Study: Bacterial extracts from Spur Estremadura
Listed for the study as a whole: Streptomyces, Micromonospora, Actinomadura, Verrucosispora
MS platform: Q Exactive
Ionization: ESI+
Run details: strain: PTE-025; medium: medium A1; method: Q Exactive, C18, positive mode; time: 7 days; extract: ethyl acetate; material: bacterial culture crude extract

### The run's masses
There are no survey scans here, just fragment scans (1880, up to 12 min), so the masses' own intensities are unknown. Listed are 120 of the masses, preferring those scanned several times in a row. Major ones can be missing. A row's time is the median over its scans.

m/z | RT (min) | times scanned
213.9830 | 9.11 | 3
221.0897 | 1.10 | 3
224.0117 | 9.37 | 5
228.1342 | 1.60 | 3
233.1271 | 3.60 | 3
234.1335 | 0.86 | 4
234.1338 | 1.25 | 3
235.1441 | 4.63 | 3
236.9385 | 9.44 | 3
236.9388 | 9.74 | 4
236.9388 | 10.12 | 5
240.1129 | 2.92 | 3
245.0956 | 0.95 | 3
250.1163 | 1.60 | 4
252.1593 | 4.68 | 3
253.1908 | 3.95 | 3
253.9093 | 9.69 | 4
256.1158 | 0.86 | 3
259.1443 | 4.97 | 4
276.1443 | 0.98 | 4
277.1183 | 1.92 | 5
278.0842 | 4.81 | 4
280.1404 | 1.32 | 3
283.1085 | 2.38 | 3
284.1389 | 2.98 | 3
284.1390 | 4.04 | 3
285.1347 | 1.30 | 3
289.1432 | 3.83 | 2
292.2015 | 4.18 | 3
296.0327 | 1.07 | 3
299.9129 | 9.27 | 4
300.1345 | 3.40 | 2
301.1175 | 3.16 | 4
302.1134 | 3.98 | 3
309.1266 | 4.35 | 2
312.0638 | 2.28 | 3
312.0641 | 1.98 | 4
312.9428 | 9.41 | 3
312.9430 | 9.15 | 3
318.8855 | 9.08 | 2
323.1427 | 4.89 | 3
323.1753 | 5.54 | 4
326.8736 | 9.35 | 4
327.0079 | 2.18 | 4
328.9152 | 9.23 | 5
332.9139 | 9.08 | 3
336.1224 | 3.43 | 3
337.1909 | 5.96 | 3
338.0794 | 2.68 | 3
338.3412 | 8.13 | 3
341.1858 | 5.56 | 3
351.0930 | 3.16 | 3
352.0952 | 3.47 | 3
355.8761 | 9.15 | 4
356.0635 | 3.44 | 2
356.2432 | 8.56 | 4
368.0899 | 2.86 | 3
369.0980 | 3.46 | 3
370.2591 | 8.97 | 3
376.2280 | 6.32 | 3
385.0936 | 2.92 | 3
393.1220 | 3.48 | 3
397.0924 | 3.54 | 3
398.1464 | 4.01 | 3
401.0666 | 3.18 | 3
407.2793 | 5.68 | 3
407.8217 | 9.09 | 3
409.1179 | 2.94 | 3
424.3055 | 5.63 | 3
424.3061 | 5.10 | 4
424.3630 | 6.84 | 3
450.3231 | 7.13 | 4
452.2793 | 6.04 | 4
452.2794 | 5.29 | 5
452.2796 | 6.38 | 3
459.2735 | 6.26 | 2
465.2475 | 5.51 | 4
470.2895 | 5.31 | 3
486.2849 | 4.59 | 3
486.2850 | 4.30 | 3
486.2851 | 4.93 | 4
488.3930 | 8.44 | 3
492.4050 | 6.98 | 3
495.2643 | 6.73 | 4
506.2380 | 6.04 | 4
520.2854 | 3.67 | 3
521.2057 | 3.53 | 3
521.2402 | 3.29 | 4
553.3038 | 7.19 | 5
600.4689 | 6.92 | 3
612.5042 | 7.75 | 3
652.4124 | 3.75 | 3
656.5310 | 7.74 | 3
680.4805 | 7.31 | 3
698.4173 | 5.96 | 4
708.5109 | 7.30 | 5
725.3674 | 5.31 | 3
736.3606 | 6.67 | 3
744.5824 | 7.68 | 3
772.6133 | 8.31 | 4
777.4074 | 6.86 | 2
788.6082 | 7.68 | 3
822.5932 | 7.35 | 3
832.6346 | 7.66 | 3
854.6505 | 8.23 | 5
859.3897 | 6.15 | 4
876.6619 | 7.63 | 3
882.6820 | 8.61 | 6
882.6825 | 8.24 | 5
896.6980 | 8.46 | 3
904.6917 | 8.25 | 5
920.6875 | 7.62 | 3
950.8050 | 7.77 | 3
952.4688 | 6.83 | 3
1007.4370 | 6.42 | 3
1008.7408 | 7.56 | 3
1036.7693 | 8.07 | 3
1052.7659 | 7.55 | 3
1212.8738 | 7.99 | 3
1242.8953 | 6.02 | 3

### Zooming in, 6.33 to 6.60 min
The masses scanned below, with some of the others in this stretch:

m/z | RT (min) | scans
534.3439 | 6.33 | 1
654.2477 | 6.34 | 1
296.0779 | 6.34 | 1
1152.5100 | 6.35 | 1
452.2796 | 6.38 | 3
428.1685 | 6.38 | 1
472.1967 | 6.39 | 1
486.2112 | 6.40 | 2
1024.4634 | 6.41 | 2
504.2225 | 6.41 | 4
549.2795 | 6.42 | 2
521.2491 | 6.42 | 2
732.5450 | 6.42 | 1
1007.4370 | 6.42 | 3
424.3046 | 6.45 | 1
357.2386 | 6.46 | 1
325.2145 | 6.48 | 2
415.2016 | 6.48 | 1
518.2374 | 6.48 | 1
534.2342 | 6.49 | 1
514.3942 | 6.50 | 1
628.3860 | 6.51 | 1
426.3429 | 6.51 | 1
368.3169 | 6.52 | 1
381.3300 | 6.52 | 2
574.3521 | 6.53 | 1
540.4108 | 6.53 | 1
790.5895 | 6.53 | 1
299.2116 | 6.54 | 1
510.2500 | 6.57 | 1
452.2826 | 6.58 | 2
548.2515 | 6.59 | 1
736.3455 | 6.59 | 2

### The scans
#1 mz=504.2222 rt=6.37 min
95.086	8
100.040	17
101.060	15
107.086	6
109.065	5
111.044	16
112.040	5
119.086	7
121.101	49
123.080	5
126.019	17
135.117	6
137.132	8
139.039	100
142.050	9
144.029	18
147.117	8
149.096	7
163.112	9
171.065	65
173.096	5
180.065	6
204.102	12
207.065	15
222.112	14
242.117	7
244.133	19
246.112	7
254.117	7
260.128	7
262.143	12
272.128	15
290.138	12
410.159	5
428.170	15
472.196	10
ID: C26H34NO9+; most likely C26H33NO9 as [M+H]+. No structure assigned.
Possible structures for C26H33NO9 [M+H]+ (probability): Antibiotic BU-2313 B, COC(=O)C1C(C)OC2(C)CC(=O)C3OC12OC(C(C)C=C(C)C=CC(O)=C1C(=O)CNC1=O)C3C, p=17% | COC(=O)C1C(C)OC2C(C)C(=O)C3OC21OC(C(C)C=C(C)C=CC(O)=C1C(=O)CNC1=O)C3C, p=15% | COC(=O)C(C)C1OC12CC(=O)C1OC2(C)OC(C(C)C=C(C)C=CC(=O)C2=C(O)NCC2=O)C1C, p=5% | not listed, p=63%
Peaks: m/z 95.086 C7H11+ | m/z 100.040 C4H6NO2+ | m/z 101.060 C5H9O2+ | m/z 107.086 C8H11+ | m/z 109.065 C7H9O+ | m/z 111.044 C6H7O2+ | m/z 112.040 C5H6NO2+ | m/z 119.086 C9H11+ | m/z 121.101 C9H13+ | m/z 123.080 C8H11O+ | m/z 126.019 C5H4NO3+ | m/z 135.117 C10H15+ | m/z 137.132 C10H17+ | m/z 139.039 C7H7O3+ | m/z 142.050 C6H8NO3+ | m/z 144.029 C5H6NO4+ | m/z 147.117 C11H15+ | m/z 149.096 C10H13O+ | m/z 163.112 C11H15O+ | m/z 171.065 C8H11O4+ | m/z 173.096 C12H13O+ | m/z 180.065 C9H10NO3+ | m/z 204.102 C12H14NO2+ | m/z 207.065 C11H11O4+ | m/z 222.112 C12H16NO3+ | m/z 242.117 C15H16NO2+ | m/z 244.133 C15H18NO2+ | m/z 246.112 C14H16NO3+ | m/z 254.117 C16H16NO2+ | m/z 260.128 C15H18NO3+ | m/z 262.143 C15H20NO3+ | m/z 272.128 C16H18NO3+ | m/z 290.138 C16H20NO4+ | m/z 410.159 C23H24NO6+ | m/z 428.170 C23H26NO7+ loss of C3H8O2 | m/z 472.196 C25H30NO8+ loss of CH4O

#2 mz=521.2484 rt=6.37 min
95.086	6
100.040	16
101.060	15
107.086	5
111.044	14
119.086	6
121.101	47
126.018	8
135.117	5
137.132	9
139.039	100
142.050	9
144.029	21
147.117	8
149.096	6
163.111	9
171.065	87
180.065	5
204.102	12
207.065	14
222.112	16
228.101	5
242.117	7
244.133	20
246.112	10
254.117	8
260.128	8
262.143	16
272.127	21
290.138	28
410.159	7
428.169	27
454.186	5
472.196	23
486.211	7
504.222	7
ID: [M+NH4]+ of C26H33NO9; a weak lead is Antibiotic BU-2313 B, COC(=O)C1C(C)OC2(C)CC(=O)C3OC12OC(C(C)C=C(C)C=CC(O)=C1C(=O)CNC1=O)C3C or something close to it.
Possible structures for C26H33NO9 [M+NH4]+ (probability): Antibiotic BU-2313 B, COC(=O)C1C(C)OC2(C)CC(=O)C3OC12OC(C(C)C=C(C)C=CC(O)=C1C(=O)CNC1=O)C3C, p=32% | COC(=O)C1C(C)OC2C(C)C(=O)C3OC21OC(C(C)C=C(C)C=CC(O)=C1C(=O)CNC1=O)C3C, p=13% | COC(=O)C(C)C1OC12CC(=O)C1OC2(C)OC(C(C)C=C(C)C=CC(=O)C2=C(O)NCC2=O)C1C, p=3% | not listed, p=52%
Peaks: m/z 95.086 C7H11+ | m/z 100.040 C4H6NO2+ | m/z 101.060 C5H9O2+ | m/z 107.086 C8H11+ | m/z 111.044 C6H7O2+ | m/z 119.086 C9H11+ | m/z 121.101 C9H13+ | m/z 126.018 C5H4NO3+ | m/z 135.117 C10H15+ | m/z 137.132 C10H17+ | m/z 139.039 C7H7O3+ | m/z 142.050 C6H8NO3+ | m/z 144.029 C5H6NO4+ | m/z 147.117 C11H15+ | m/z 149.096 C10H13O+ | m/z 163.111 C11H15O+ | m/z 171.065 C8H11O4+ | m/z 180.065 C9H10NO3+ | m/z 204.102 C12H14NO2+ | m/z 207.065 C11H11O4+ | m/z 222.112 C12H16NO3+ | m/z 228.101 C14H14NO2+ | m/z 242.117 C15H16NO2+ | m/z 244.133 C15H18NO2+ | m/z 246.112 C14H16NO3+ | m/z 254.117 C16H16NO2+ | m/z 260.128 C15H18NO3+ | m/z 262.143 C15H20NO3+ | m/z 272.127 C16H18NO3+ | m/z 290.138 C16H20NO4+ | m/z 410.159 C23H24NO6+ | m/z 428.169 C23H26NO7+ | m/z 454.186 C25H28NO7+ | m/z 472.196 C25H30NO8+ | m/z 486.211 C26H32NO8+ loss of H2O + NH3 | m/z 504.222 C26H34NO9+ loss of NH3

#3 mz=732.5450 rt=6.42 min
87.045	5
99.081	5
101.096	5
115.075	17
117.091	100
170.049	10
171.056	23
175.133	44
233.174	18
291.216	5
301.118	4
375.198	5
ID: [M+NH4]+ of C36H74O13, probably PPG (12), CC(O)COC(C)COC(C)COC(C)COC(C)COC(C)COC(C)COC(C)COC(C)COC(C)COC(C)COC(C)CO.
Possible structures for C36H74O13 [M+NH4]+ (probability): PPG (12), CC(O)COC(C)COC(C)COC(C)COC(C)COC(C)COC(C)COC(C)COC(C)COC(C)COC(C)COC(C)CO, p=87% | not listed, p=13%
Peaks: m/z 87.045 C4H7O2+ | m/z 99.081 C6H11O+ | m/z 101.096 C6H13O+ | m/z 115.075 C6H11O2+ | m/z 117.091 C6H13O2+ | m/z 175.133 C9H19O3+ | m/z 233.174 C12H25O4+ | m/z 291.216 C15H31O5+

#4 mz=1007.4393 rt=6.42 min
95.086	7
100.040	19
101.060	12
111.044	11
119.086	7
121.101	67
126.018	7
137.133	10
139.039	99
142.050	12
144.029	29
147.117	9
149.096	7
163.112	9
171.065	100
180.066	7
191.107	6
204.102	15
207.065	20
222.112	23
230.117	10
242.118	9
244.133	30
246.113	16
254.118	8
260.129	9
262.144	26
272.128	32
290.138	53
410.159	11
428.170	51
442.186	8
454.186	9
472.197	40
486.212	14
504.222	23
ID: Appears at about the same time as scan 2, and the two masses fit one molecule, C26H33NO9, as [M+NH4]+ there and [2M+H]+ here. The ion is then C52H67N2O18+.
Peaks: m/z 95.086 C7H11+ | m/z 100.040 C4H6NO2+ | m/z 101.060 C5H9O2+ | m/z 111.044 C6H7O2+ | m/z 119.086 C9H11+ | m/z 121.101 C9H13+ | m/z 126.018 C5H4NO3+ | m/z 137.133 C10H17+ | m/z 139.039 C7H7O3+ | m/z 142.050 C6H8NO3+ | m/z 144.029 C5H6NO4+ | m/z 147.117 C11H15+ | m/z 149.096 C10H13O+ | m/z 163.112 C11H15O+ | m/z 171.065 C8H11O4+ | m/z 180.066 C9H10NO3+ | m/z 191.107 C12H15O2+ | m/z 204.102 C12H14NO2+ | m/z 207.065 C11H11O4+ | m/z 222.112 C12H16NO3+ | m/z 230.117 C14H16NO2+ | m/z 242.118 C15H16NO2+ | m/z 244.133 C15H18NO2+ | m/z 246.113 C14H16NO3+ | m/z 254.118 C16H16NO2+ | m/z 260.129 C15H18NO3+ | m/z 262.144 C15H20NO3+ | m/z 272.128 C16H18NO3+ | m/z 290.138 C16H20NO4+ | m/z 410.159 C23H24NO6+ | m/z 428.170 C23H26NO7+ | m/z 442.186 C24H28NO7+ | m/z 454.186 C25H28NO7+ | m/z 472.197 C25H30NO8+ | m/z 486.212 C26H32NO8+ | m/z 504.222 C26H34NO9+

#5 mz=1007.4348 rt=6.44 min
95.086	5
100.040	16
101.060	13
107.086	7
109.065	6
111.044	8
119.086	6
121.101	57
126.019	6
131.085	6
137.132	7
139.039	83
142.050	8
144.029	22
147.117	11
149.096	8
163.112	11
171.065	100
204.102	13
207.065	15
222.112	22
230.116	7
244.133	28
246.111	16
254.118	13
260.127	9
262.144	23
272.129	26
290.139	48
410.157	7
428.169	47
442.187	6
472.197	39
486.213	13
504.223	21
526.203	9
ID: Appears at about the same time as scan 2, and the two masses fit one molecule, C26H33NO9, as [M+NH4]+ there and [2M+H]+ here. That would make the ion C52H67N2O18+.
Peaks: m/z 95.086 C7H11+ | m/z 100.040 C4H6NO2+ | m/z 101.060 C5H9O2+ | m/z 107.086 C8H11+ | m/z 109.065 C7H9O+ | m/z 111.044 C6H7O2+ | m/z 119.086 C9H11+ | m/z 121.101 C9H13+ | m/z 126.019 C5H4NO3+ | m/z 131.085 C10H11+ | m/z 137.132 C10H17+ | m/z 139.039 C7H7O3+ | m/z 142.050 C6H8NO3+ | m/z 144.029 C5H6NO4+ | m/z 147.117 C11H15+ | m/z 149.096 C10H13O+ | m/z 163.112 C11H15O+ | m/z 171.065 C8H11O4+ | m/z 204.102 C12H14NO2+ | m/z 207.065 C11H11O4+ | m/z 222.112 C12H16NO3+ | m/z 244.133 C15H18NO2+ | m/z 246.111 C14H16NO3+ | m/z 254.118 C16H16NO2+ | m/z 260.127 C15H18NO3+ | m/z 262.144 C15H20NO3+ | m/z 272.129 C16H18NO3+ | m/z 290.139 C16H20NO4+ | m/z 428.169 C23H26NO7+ | m/z 442.187 C24H28NO7+ | m/z 472.197 C25H30NO8+ | m/z 486.213 C26H32NO8+ | m/z 504.223 C26H34NO9+

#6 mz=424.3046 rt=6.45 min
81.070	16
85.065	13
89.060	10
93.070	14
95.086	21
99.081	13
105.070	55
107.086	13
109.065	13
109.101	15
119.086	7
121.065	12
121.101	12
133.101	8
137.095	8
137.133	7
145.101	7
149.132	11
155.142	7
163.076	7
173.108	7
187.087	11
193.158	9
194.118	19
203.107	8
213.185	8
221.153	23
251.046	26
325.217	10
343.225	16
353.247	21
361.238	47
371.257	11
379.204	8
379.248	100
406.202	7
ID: Best ion formula, uncertain: C24H42NO5+.
Peaks: m/z 81.070 C6H9+ | m/z 85.065 C5H9O+ | m/z 93.070 C7H9+ | m/z 95.086 C7H11+ | m/z 99.081 C6H11O+ | m/z 105.070 C8H9+ | m/z 107.086 C8H11+ | m/z 109.065 C7H9O+ | m/z 109.101 C8H13+ | m/z 119.086 C9H11+ | m/z 121.065 C8H9O+ | m/z 121.101 C9H13+ | m/z 133.101 C10H13+ | m/z 137.095 C9H13O+ | m/z 137.133 C10H17+ | m/z 145.101 C11H13+ | m/z 149.132 C11H17+ | m/z 163.076 C10H11O2+ | m/z 193.158 C13H21O+ | m/z 194.118 C11H16NO2+ | m/z 203.107 C13H15O2+ | m/z 213.185 C13H25O2+ | m/z 221.153 C14H21O2+ | m/z 325.217 C22H29O2+ | m/z 343.225 C22H31O3+ | m/z 353.247 C24H33O2+ | m/z 361.238 C22H33O4+ | m/z 371.257 C24H35O3+ loss of 2 H2O + NH3 | m/z 379.248 C22H35O5+ loss of C2H7N

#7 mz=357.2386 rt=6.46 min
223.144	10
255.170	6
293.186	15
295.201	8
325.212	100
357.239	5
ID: C18H33N2O5+; most likely C18H32N2O5 as [M+H]+. No structure assigned.
Peaks: m/z 223.144 C12H19N2O2+ loss of C6H14O3 | m/z 255.170 C13H23N2O3+ loss of C5H10O2 | m/z 293.186 C16H25N2O3+ | m/z 295.201 C16H27N2O3+ loss of C2H6O2 | m/z 325.212 C17H29N2O4+ loss of CH4O | m/z 357.239 precursor

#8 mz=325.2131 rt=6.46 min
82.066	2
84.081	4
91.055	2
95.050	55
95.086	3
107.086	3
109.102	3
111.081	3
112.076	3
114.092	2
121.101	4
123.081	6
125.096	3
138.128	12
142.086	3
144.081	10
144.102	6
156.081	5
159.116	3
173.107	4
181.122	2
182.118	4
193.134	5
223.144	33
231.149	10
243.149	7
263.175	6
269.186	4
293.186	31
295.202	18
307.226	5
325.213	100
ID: Best ion formula, uncertain: C17H29N2O4+.
Peaks: m/z 82.066 C5H8N+ | m/z 84.081 C5H10N+ | m/z 91.055 C7H7+ | m/z 95.050 C6H7O+ | m/z 95.086 C7H11+ | m/z 107.086 C8H11+ | m/z 109.102 C8H13+ | m/z 111.081 C7H11O+ | m/z 112.076 C6H10NO+ | m/z 114.092 C6H12NO+ | m/z 121.101 C9H13+ | m/z 123.081 C8H11O+ | m/z 125.096 C8H13O+ | m/z 138.128 C9H16N+ loss of C8H13NO4 | m/z 142.086 C7H12NO2+ loss of C10H17NO2 | m/z 144.081 C10H10N+ | m/z 144.102 C7H14NO2+ loss of C10H15NO2 | m/z 156.081 C11H10N+ | m/z 159.116 C12H15+ loss of C5H14N2O4 | m/z 173.107 C11H13N2+ | m/z 181.122 C11H17O2+ loss of C6H12N2O2 | m/z 182.118 C10H16NO2+ loss of C7H13NO2 | m/z 193.134 C11H17N2O+ loss of C6H12O3 | m/z 223.144 C12H19N2O2+ loss of C5H10O2 | m/z 231.149 C14H19N2O+ | m/z 243.149 C15H19N2O+ | m/z 263.175 C15H23N2O2+ loss of C2H6O2 | m/z 269.186 C14H25N2O3+ loss of C3H4O | m/z 293.186 C16H25N2O3+ loss of CH4O | m/z 295.202 C16H27N2O3+ loss of CH2O | m/z 325.213 precursor

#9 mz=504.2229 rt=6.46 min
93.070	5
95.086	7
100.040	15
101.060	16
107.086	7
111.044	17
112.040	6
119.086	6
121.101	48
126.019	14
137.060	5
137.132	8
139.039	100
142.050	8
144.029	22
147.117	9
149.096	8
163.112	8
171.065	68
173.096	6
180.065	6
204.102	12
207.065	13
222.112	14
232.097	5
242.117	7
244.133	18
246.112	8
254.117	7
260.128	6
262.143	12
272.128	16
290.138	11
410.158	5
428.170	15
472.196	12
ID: C26H34NO9+; most likely C26H33NO9 as [M+H]+. No structure assigned.
Possible structures for C26H33NO9 [M+H]+ (probability): Antibiotic BU-2313 B, COC(=O)C1C(C)OC2(C)CC(=O)C3OC12OC(C(C)C=C(C)C=CC(O)=C1C(=O)CNC1=O)C3C, p=17% | COC(=O)C1C(C)OC2C(C)C(=O)C3OC21OC(C(C)C=C(C)C=CC(O)=C1C(=O)CNC1=O)C3C, p=15% | COC(=O)C(C)C1OC12CC(=O)C1OC2(C)OC(C(C)C=C(C)C=CC(=O)C2=C(O)NCC2=O)C1C, p=5% | not listed, p=63%
Peaks: m/z 93.070 C7H9+ | m/z 95.086 C7H11+ | m/z 100.040 C4H6NO2+ | m/z 101.060 C5H9O2+ | m/z 107.086 C8H11+ | m/z 111.044 C6H7O2+ | m/z 112.040 C5H6NO2+ | m/z 119.086 C9H11+ | m/z 121.101 C9H13+ | m/z 126.019 C5H4NO3+ | m/z 137.060 C8H9O2+ | m/z 137.132 C10H17+ | m/z 139.039 C7H7O3+ | m/z 142.050 C6H8NO3+ | m/z 144.029 C5H6NO4+ | m/z 147.117 C11H15+ | m/z 149.096 C10H13O+ | m/z 163.112 C11H15O+ | m/z 171.065 C8H11O4+ | m/z 173.096 C12H13O+ | m/z 180.065 C9H10NO3+ | m/z 204.102 C12H14NO2+ | m/z 207.065 C11H11O4+ | m/z 222.112 C12H16NO3+ | m/z 232.097 C13H14NO3+ | m/z 242.117 C15H16NO2+ | m/z 244.133 C15H18NO2+ | m/z 246.112 C14H16NO3+ | m/z 254.117 C16H16NO2+ | m/z 260.128 C15H18NO3+ | m/z 262.143 C15H20NO3+ | m/z 272.128 C16H18NO3+ | m/z 290.138 C16H20NO4+ | m/z 410.158 C23H24NO6+ | m/z 428.170 C23H26NO7+ loss of C3H8O2 | m/z 472.196 C25H30NO8+ loss of CH4O

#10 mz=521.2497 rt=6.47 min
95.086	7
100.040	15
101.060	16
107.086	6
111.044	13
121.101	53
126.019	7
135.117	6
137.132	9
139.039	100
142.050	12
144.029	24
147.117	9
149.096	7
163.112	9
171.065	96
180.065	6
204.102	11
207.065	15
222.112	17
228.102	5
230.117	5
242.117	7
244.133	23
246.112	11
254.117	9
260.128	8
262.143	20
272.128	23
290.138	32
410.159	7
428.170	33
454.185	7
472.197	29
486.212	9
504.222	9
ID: [M+NH4]+ of C26H33NO9; a weak lead is Antibiotic BU-2313 B, COC(=O)C1C(C)OC2(C)CC(=O)C3OC12OC(C(C)C=C(C)C=CC(O)=C1C(=O)CNC1=O)C3C or something close to it.
Possible structures for C26H33NO9 [M+NH4]+ (probability): Antibiotic BU-2313 B, COC(=O)C1C(C)OC2(C)CC(=O)C3OC12OC(C(C)C=C(C)C=CC(O)=C1C(=O)CNC1=O)C3C, p=32% | COC(=O)C1C(C)OC2C(C)C(=O)C3OC21OC(C(C)C=C(C)C=CC(O)=C1C(=O)CNC1=O)C3C, p=13% | COC(=O)C(C)C1OC12CC(=O)C1OC2(C)OC(C(C)C=C(C)C=CC(=O)C2=C(O)NCC2=O)C1C, p=3% | not listed, p=52%
Peaks: m/z 95.086 C7H11+ | m/z 100.040 C4H6NO2+ | m/z 101.060 C5H9O2+ | m/z 107.086 C8H11+ | m/z 111.044 C6H7O2+ | m/z 121.101 C9H13+ | m/z 126.019 C5H4NO3+ | m/z 135.117 C10H15+ | m/z 137.132 C10H17+ | m/z 139.039 C7H7O3+ | m/z 142.050 C6H8NO3+ | m/z 144.029 C5H6NO4+ | m/z 147.117 C11H15+ | m/z 149.096 C10H13O+ | m/z 163.112 C11H15O+ | m/z 171.065 C8H11O4+ | m/z 180.065 C9H10NO3+ | m/z 204.102 C12H14NO2+ | m/z 207.065 C11H11O4+ | m/z 222.112 C12H16NO3+ | m/z 228.102 C14H14NO2+ | m/z 230.117 C14H16NO2+ | m/z 242.117 C15H16NO2+ | m/z 244.133 C15H18NO2+ | m/z 246.112 C14H16NO3+ | m/z 254.117 C16H16NO2+ | m/z 260.128 C15H18NO3+ | m/z 262.143 C15H20NO3+ | m/z 272.128 C16H18NO3+ | m/z 290.138 C16H20NO4+ | m/z 410.159 C23H24NO6+ | m/z 428.170 C23H26NO7+ | m/z 454.185 C25H28NO7+ | m/z 472.197 C25H30NO8+ | m/z 486.212 C26H32NO8+ loss of H2O + NH3 | m/z 504.222 C26H34NO9+ loss of NH3

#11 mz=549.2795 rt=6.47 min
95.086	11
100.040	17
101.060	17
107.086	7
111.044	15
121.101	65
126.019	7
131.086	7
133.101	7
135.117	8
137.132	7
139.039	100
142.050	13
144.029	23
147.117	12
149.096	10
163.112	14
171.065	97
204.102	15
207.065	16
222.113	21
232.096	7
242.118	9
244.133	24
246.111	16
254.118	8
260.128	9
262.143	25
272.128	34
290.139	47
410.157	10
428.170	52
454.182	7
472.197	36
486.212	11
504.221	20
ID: [M+H]+ of C28H40N2O9; a weak lead is Antimycin A, CCCCCCC1C(=O)OC(C)C(NC(=O)c2cccc(NC=O)c2O)C(=O)OC(C)C1OC(=O)CC(C)C or something close to it. A better scan would help confirm this.
Possible structures for C28H40N2O9 [M+H]+ (probability): Antimycin A, CCCCCCC1C(=O)OC(C)C(NC(=O)c2cccc(NC=O)c2O)C(=O)OC(C)C1OC(=O)CC(C)C, p=44% | Antimycin A1a, CCCCCCC1C(=O)OC(C)C(NC(=O)c2cccc(NC=O)c2O)C(=O)OC(C)C1OC(=O)C(C)CC, p=11% | not listed, p=45%
Peaks: m/z 95.086 C7H11+ | m/z 100.040 C4H6NO2+ | m/z 101.060 C5H9O2+ | m/z 107.086 C8H11+ | m/z 111.044 C6H7O2+ | m/z 121.101 C9H13+ | m/z 126.019 C5H4NO3+ | m/z 131.086 C10H11+ | m/z 133.101 C10H13+ | m/z 135.117 C10H15+ | m/z 137.132 C10H17+ | m/z 139.039 C7H7O3+ | m/z 142.050 C6H8NO3+ | m/z 144.029 C5H6NO4+ | m/z 147.117 C11H15+ | m/z 149.096 C10H13O+ | m/z 163.112 C11H15O+ | m/z 171.065 C8H11O4+ | m/z 204.102 C12H14NO2+ | m/z 207.065 C11H11O4+ | m/z 222.113 C12H16NO3+ | m/z 232.096 C13H14NO3+ | m/z 242.118 C15H16NO2+ | m/z 244.133 C15H18NO2+ | m/z 254.118 C16H16NO2+ | m/z 260.128 C15H18NO3+ | m/z 262.143 C15H20NO3+ | m/z 272.128 C16H18NO3+ | m/z 290.139 C16H20NO4+ | m/z 472.197 C25H30NO8+ | m/z 486.212 C26H32NO8+ | m/z 504.221 C26H34NO9+ loss of C2H7N

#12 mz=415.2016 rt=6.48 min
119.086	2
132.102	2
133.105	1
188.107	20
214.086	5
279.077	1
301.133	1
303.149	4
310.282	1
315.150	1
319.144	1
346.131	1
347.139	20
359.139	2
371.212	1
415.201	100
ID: Best ion formula, uncertain: C26H27N2O3+. This ion alone may not settle the call.
Peaks: m/z 119.086 C9H11+ | m/z 132.102 C6H14NO2+ | m/z 188.107 C12H14NO+ | m/z 214.086 C13H12NO2+ | m/z 279.077 C16H11N2O3+ loss of C10H16 | m/z 301.133 C20H17N2O+ loss of C6H10O2 | m/z 303.149 C20H19N2O+ loss of C6H8O2 | m/z 315.150 C21H19N2O+ loss of C5H8O2 | m/z 319.144 C20H19N2O2+ loss of C6H8O | m/z 347.139 C21H19N2O3+ loss of C5H8 | m/z 359.139 C22H19N2O3+ loss of C4H8 | m/z 371.212 C25H27N2O+ loss of CO2 | m/z 415.201 precursor

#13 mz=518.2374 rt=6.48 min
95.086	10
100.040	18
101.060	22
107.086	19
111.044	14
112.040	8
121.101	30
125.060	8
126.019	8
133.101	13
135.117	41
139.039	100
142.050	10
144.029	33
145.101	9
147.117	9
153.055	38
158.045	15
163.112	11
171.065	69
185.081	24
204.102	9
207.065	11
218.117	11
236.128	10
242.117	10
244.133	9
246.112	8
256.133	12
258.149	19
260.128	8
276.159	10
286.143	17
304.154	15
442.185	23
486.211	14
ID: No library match. Tentative formulas, best first: C27H36NO9+ 0.41; C20H41NO12P+ 0.10. Neutral losses: CH4O to 486.211. Fragments with one fitting formula: 147.117 C11H15+, 145.101 C11H13+, 142.050 C6H8NO3+, 135.117 C10H15+, 133.101 C10H13+, 126.019 C5H4NO3+, 125.060 C7H9O2+, 121.101 C9H13+, 112.040 C5H6NO2+, 111.044 C6H7O2+, 107.086 C8H11+, 101.060 C5H9O2+, 100.040 C4H6NO2+, 95.086 C7H11+.

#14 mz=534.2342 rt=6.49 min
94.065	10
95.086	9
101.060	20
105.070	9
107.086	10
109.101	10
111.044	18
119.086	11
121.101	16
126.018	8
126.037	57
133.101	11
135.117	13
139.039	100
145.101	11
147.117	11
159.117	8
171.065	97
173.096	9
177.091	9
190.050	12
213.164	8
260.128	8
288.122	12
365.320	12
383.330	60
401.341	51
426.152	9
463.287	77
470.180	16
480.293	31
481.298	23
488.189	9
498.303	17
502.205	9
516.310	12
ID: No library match. No formula scored well. Fragments with one fitting formula: 159.117 C12H15+, 147.117 C11H15+, 145.101 C11H13+, 135.117 C10H15+, 133.101 C10H13+, 126.018 C5H4NO3+, 121.101 C9H13+, 119.086 C9H11+, 109.101 C8H13+, 107.086 C8H11+, 105.070 C8H9+, 101.060 C5H9O2+, 95.086 C7H11+, 94.065 C6H8N+.

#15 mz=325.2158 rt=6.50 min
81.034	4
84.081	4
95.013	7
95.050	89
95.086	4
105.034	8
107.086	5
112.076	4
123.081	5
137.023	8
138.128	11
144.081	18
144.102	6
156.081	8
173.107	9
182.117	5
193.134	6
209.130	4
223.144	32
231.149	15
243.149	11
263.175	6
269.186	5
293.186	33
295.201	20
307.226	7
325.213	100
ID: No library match. No formula scored well. Fragments with one fitting formula: 138.128 C9H16N+, 107.086 C8H11+, 95.050 C6H7O+, 95.013 C5H3O2+.

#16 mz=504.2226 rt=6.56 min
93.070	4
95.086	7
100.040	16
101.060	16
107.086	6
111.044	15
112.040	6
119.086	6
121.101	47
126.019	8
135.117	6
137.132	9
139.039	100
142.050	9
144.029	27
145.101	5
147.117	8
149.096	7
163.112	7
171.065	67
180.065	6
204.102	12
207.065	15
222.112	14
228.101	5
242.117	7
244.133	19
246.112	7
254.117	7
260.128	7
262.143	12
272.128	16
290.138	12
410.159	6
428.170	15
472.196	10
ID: C26H34NO9+; most likely C26H33NO9 as [M+H]+. No structure assigned.
Possible structures for C26H33NO9 [M+H]+ (probability): Antibiotic BU-2313 B, COC(=O)C1C(C)OC2(C)CC(=O)C3OC12OC(C(C)C=C(C)C=CC(O)=C1C(=O)CNC1=O)C3C, p=17% | COC(=O)C1C(C)OC2C(C)C(=O)C3OC21OC(C(C)C=C(C)C=CC(O)=C1C(=O)CNC1=O)C3C, p=15% | COC(=O)C(C)C1OC12CC(=O)C1OC2(C)OC(C(C)C=C(C)C=CC(=O)C2=C(O)NCC2=O)C1C, p=5% | not listed, p=63%
Peaks: m/z 93.070 C7H9+ | m/z 95.086 C7H11+ | m/z 100.040 C4H6NO2+ | m/z 101.060 C5H9O2+ | m/z 107.086 C8H11+ | m/z 111.044 C6H7O2+ | m/z 112.040 C5H6NO2+ | m/z 119.086 C9H11+ | m/z 121.101 C9H13+ | m/z 126.019 C5H4NO3+ | m/z 135.117 C10H15+ | m/z 137.132 C10H17+ | m/z 139.039 C7H7O3+ | m/z 142.050 C6H8NO3+ | m/z 144.029 C5H6NO4+ | m/z 145.101 C11H13+ | m/z 147.117 C11H15+ | m/z 149.096 C10H13O+ | m/z 163.112 C11H15O+ | m/z 171.065 C8H11O4+ | m/z 180.065 C9H10NO3+ | m/z 204.102 C12H14NO2+ | m/z 207.065 C11H11O4+ | m/z 222.112 C12H16NO3+ | m/z 228.101 C14H14NO2+ | m/z 242.117 C15H16NO2+ | m/z 244.133 C15H18NO2+ | m/z 246.112 C14H16NO3+ | m/z 254.117 C16H16NO2+ | m/z 260.128 C15H18NO3+ | m/z 262.143 C15H20NO3+ | m/z 272.128 C16H18NO3+ | m/z 290.138 C16H20NO4+ | m/z 410.159 C23H24NO6+ | m/z 428.170 C23H26NO7+ loss of C3H8O2 | m/z 472.196 C25H30NO8+ loss of CH4O

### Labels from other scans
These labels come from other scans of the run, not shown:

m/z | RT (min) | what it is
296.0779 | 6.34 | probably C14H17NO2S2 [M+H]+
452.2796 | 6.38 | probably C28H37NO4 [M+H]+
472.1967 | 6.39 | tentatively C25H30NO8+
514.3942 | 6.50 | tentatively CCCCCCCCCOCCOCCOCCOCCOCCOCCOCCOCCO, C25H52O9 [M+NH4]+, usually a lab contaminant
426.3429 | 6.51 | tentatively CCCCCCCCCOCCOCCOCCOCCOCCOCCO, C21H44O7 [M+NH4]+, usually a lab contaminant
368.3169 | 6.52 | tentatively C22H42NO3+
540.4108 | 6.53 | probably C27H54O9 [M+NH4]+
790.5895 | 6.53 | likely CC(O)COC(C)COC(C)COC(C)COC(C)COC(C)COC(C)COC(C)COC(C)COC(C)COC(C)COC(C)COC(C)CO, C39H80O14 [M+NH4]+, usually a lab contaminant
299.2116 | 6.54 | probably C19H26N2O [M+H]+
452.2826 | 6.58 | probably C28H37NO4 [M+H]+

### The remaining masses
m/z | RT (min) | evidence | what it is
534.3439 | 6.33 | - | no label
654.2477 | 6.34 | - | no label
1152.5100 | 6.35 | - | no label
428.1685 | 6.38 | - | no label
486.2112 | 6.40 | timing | probably [M+H-H2O]+ of the molecule that gives 521.2491 (tentatively Antibiotic BU-2313 B or an isomer)
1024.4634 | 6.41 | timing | probably [2M+NH4]+ of the molecule that gives 521.2491 (tentatively Antibiotic BU-2313 B or an isomer)
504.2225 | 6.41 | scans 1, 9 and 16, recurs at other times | probably C26H33NO9 [M+H]+ (perhaps background, or a peak's tail)
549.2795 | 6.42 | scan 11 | tentatively Antimycin A or an isomer, C28H40N2O9 [M+H]+
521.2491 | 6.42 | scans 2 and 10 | tentatively Antibiotic BU-2313 B or an isomer, C26H33NO9 [M+NH4]+
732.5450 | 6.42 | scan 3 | likely PPG (12), C36H74O13 [M+NH4]+, usually a lab contaminant
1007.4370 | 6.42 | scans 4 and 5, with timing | probably [2M+H]+ of the molecule that gives 521.2491 (tentatively Antibiotic BU-2313 B or an isomer)
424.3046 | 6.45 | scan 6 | tentatively C24H42NO5+
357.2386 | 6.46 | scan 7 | probably C18H32N2O5 [M+H]+
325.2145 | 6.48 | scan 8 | tentatively C17H29N2O4+
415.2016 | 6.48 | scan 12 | tentatively C26H27N2O3+
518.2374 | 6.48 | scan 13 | no label
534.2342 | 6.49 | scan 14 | no label
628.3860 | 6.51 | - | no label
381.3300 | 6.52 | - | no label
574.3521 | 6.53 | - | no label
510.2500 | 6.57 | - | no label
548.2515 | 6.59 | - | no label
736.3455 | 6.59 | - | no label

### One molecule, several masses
- At 6.42 min, 4 masses probably come from one molecule, tentatively Antibiotic BU-2313 B or an isomer (C26H33NO9): 521.2491 [M+NH4]+, 486.2112 [M+H-H2O]+, 1007.4370 [2M+H]+ and 1024.4634 [2M+NH4]+.